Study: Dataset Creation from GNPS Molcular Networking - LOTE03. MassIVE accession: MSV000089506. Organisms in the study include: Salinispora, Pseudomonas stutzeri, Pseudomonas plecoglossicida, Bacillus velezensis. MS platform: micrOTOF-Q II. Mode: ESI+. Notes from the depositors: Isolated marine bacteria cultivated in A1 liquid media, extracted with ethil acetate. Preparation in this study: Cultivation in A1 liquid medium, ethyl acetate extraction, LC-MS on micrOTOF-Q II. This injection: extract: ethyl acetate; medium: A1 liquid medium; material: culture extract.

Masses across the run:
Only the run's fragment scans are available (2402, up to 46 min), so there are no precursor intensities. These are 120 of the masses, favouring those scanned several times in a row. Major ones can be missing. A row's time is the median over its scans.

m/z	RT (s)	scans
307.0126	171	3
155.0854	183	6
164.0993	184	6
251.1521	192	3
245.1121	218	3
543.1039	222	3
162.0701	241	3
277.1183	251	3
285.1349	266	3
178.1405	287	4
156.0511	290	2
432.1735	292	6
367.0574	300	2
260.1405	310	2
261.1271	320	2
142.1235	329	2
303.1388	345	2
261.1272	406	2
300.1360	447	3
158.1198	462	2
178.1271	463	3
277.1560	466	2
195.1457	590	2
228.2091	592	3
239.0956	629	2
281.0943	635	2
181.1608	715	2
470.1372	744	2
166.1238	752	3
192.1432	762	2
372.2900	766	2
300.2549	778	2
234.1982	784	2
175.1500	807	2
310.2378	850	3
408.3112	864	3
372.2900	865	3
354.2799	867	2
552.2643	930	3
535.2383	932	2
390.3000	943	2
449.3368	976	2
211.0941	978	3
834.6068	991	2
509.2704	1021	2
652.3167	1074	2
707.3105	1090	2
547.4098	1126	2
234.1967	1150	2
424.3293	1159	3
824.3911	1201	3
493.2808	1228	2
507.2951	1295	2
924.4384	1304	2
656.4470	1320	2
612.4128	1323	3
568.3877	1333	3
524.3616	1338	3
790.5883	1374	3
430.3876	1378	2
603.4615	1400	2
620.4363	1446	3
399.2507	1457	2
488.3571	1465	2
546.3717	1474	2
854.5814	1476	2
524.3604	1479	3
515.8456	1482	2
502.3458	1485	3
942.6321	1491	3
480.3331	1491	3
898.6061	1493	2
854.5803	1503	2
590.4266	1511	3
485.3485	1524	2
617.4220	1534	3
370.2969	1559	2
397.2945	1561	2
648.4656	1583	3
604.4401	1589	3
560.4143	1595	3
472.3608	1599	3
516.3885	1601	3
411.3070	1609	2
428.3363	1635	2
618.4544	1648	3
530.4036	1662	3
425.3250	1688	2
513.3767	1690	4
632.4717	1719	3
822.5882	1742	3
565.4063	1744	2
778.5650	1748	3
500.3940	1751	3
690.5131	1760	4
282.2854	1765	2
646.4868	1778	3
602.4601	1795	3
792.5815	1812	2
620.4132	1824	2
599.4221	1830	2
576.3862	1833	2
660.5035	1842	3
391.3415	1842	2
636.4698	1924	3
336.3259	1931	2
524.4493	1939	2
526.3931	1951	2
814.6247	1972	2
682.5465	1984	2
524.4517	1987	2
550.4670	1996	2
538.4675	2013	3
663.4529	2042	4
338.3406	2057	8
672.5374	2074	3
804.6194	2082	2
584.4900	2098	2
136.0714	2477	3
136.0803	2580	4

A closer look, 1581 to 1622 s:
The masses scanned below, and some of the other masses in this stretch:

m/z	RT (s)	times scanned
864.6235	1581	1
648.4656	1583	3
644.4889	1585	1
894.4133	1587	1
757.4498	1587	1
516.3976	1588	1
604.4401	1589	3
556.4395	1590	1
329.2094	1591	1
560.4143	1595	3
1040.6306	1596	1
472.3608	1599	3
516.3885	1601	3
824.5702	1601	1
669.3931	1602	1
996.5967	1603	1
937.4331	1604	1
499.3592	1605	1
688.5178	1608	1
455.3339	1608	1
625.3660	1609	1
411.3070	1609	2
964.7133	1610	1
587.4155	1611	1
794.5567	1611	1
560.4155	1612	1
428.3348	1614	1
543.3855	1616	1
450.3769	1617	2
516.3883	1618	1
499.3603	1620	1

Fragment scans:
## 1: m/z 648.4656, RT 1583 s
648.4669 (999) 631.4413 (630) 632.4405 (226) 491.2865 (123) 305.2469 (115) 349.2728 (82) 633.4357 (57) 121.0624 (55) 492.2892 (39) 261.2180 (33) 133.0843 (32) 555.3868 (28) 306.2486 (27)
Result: Ion formula C34H66NO10+; adduct and structure open. Confidence 0.93.

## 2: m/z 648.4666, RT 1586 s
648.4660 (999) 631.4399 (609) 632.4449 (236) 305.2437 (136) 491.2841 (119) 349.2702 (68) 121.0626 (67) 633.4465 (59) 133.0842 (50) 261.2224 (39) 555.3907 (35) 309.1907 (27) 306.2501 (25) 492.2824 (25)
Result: Ion formula C34H66NO10+; adduct and structure open. Confidence 0.93.

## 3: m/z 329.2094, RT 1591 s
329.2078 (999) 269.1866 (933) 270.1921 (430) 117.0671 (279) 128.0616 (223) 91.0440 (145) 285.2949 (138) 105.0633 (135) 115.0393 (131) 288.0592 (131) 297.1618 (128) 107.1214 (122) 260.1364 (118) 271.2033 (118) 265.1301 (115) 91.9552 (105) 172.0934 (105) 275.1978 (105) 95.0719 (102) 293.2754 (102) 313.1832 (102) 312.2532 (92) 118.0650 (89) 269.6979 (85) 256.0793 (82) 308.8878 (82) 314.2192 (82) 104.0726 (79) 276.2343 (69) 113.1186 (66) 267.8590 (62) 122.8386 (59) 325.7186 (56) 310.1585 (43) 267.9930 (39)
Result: Neutral losses: C2H4O2 to 269.1866. Ion formula probably C21H29O3+. A better scan would help confirm this. Much of the strong signal is not assigned to this ion.

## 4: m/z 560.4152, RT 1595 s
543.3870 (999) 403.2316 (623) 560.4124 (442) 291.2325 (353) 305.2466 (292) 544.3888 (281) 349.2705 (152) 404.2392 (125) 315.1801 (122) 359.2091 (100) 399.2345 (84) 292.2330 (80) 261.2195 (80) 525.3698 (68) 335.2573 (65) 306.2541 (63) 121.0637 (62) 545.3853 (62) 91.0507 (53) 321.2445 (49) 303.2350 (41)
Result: Neutral losses: NH3 to 543.3870. Ion formula probably C30H58NO8+. A better scan would help confirm this. Confidence 0.73.

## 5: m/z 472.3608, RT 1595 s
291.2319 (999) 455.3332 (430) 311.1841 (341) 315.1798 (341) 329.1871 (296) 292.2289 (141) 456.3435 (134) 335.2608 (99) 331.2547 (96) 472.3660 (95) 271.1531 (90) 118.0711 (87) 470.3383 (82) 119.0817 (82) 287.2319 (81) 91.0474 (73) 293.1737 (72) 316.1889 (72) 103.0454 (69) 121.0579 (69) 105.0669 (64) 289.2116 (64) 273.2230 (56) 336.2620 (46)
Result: Neutral losses: NH3 to 455.3332. Ion formula probably C26H50NO6+. A better scan would help confirm this. Much of the strong signal is not assigned to this ion.

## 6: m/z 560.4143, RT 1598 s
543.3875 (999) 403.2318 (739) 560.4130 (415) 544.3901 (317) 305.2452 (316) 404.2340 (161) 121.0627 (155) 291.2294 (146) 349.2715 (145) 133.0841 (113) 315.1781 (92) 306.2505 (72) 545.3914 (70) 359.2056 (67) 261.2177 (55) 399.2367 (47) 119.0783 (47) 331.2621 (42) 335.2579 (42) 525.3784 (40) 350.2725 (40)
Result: Likely formula C30H54O8 ([M+NH4]+, ion C30H58NO8+). Confidence 0.93.

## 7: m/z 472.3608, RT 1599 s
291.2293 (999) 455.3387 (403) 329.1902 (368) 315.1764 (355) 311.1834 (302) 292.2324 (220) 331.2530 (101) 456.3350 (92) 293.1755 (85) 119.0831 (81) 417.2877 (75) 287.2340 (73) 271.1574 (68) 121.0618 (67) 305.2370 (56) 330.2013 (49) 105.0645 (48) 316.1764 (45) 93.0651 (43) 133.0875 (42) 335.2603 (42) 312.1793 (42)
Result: Ion formula probably C26H50NO6+. A better scan would help confirm this. Much of the strong signal is not assigned to this ion.

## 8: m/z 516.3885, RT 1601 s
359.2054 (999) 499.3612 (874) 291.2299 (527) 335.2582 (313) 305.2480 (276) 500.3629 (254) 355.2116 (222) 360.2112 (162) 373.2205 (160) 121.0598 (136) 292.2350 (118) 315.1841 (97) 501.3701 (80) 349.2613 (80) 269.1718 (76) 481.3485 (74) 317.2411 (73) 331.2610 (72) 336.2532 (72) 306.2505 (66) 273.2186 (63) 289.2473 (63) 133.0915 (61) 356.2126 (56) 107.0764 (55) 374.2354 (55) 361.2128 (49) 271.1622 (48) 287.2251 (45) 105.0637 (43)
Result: Neutral losses: NH3 to 499.3612. Likely formula C28H50O7 ([M+NH4]+, ion C28H54NO7+). Confidence 0.81.
Ranked candidates for C28H50O7 [M+NH4]+:
- CCCCCCCCCCc1ccc(OCCOCCOCCOCCOCCOCCO)cc1 (18%)
- not listed (82%)

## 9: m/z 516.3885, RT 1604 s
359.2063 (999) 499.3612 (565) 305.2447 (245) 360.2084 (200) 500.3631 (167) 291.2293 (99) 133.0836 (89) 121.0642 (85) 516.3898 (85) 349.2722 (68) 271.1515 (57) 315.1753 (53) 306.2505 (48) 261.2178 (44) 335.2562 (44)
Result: Neutral losses: NH3 to 499.3612. Likely formula C28H50O7 ([M+NH4]+, ion C28H54NO7+). Confidence 0.82.
Ranked candidates for C28H50O7 [M+NH4]+:
- CCCCCCCCCCc1ccc(OCCOCCOCCOCCOCCOCCO)cc1 (18%)
- not listed (82%)

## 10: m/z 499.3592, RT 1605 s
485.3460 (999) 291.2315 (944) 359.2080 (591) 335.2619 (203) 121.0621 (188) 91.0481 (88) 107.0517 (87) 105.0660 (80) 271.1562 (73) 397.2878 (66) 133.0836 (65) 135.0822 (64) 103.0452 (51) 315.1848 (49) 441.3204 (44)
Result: Appears at about the same time as scan 8, and the two masses fit one molecule, C28H50O7, as [M+NH4]+ there and [M+H]+ here. The ion is then C28H51O7+.

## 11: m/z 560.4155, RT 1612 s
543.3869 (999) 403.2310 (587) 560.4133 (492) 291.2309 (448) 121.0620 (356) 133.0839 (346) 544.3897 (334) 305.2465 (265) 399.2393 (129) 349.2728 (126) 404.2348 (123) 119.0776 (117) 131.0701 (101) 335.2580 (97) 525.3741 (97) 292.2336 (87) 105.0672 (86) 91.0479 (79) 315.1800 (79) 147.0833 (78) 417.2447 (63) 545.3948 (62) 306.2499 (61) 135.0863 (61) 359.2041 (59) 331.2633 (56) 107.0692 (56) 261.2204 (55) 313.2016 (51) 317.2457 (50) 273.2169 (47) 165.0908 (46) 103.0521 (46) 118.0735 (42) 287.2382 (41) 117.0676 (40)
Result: Ion formula C30H58NO8+; adduct and structure open. Confidence 0.94.

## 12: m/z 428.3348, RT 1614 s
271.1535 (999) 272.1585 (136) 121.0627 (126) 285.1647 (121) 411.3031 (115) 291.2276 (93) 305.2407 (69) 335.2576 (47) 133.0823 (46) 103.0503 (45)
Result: Ion formula probably C24H46NO5+. A better scan would help confirm this. Confidence 0.56.

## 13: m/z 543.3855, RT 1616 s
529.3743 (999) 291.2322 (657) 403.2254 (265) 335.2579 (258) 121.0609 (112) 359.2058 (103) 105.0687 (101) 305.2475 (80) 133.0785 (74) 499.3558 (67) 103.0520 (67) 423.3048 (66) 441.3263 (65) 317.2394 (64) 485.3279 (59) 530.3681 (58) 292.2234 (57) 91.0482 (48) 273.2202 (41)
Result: Ion formula probably C30H55O8+. Another ion of the same compound would help confirm this. Confidence 0.56.

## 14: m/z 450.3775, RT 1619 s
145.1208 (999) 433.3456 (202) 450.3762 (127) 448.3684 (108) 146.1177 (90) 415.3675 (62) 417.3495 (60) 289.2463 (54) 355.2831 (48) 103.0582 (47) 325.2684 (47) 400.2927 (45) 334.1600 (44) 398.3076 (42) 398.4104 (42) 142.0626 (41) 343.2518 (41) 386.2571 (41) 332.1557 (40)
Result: Formula candidates: C24H52NO6+, score 0.09.

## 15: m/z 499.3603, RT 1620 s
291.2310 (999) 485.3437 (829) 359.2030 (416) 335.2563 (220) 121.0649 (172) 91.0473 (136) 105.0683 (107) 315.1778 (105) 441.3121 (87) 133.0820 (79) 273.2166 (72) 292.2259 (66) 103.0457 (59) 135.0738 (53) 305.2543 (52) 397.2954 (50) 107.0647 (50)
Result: Ion formula probably C28H51O7+. Another ion of the same compound would help confirm this. Confidence 0.57.

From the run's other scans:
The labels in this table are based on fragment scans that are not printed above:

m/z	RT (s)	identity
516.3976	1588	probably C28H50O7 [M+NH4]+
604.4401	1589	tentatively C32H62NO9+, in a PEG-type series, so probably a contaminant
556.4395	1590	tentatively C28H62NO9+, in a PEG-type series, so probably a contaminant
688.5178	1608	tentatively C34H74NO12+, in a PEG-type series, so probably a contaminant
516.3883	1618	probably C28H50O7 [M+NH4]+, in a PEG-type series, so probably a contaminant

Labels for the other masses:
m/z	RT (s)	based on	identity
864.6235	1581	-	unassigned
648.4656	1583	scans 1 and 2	C34H66NO10+, in a PEG-type series, so probably a contaminant
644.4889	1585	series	likely a PEG-type polymer or detergent, one of a series with steps of C2H4O
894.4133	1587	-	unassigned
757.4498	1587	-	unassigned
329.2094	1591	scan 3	tentatively C21H29O3+ (the spectrum may be mixed)
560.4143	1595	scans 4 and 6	probably C30H54O8 [M+NH4]+, in a PEG-type series, so probably a contaminant
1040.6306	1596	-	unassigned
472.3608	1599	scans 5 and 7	tentatively C26H50NO6+ (the spectrum may be mixed), in a PEG-type series, so probably a contaminant
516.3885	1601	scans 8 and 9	probably C28H50O7 [M+NH4]+, in a PEG-type series, so probably a contaminant
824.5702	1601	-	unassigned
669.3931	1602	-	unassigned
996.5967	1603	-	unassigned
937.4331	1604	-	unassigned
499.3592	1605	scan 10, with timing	probably [M+H]+ of the molecule that gives 516.3885 (C28H50O7), in a PEG-type series, so probably a contaminant
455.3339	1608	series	likely a PEG-type polymer or detergent, one of a series with steps of C2H4O
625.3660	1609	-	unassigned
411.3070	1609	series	likely a PEG-type polymer or detergent, one of a series with steps of C2H4O
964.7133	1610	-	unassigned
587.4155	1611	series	likely a PEG-type polymer or detergent, one of a series with steps of C2H4O
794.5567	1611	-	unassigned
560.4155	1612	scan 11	C30H58NO8+
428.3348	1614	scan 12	tentatively C24H46NO5+, in a PEG-type series, so probably a contaminant
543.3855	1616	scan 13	tentatively C30H55O8+, in a PEG-type series, so probably a contaminant
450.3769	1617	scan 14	unassigned
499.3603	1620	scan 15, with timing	probably [M+H]+ of the molecule that gives 516.3883 (C28H50O7), in a PEG-type series, so probably a contaminant

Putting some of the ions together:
- At 1601 s, 2 masses probably come from one molecule, C28H50O7, in a PEG-type series, so probably a contaminant: 516.3885 [M+NH4]+ and 499.3592 [M+H]+.
- At 1618 s, 2 masses probably come from one molecule, C28H50O7, in a PEG-type series, so probably a contaminant: 516.3883 [M+NH4]+ and 499.3603 [M+H]+.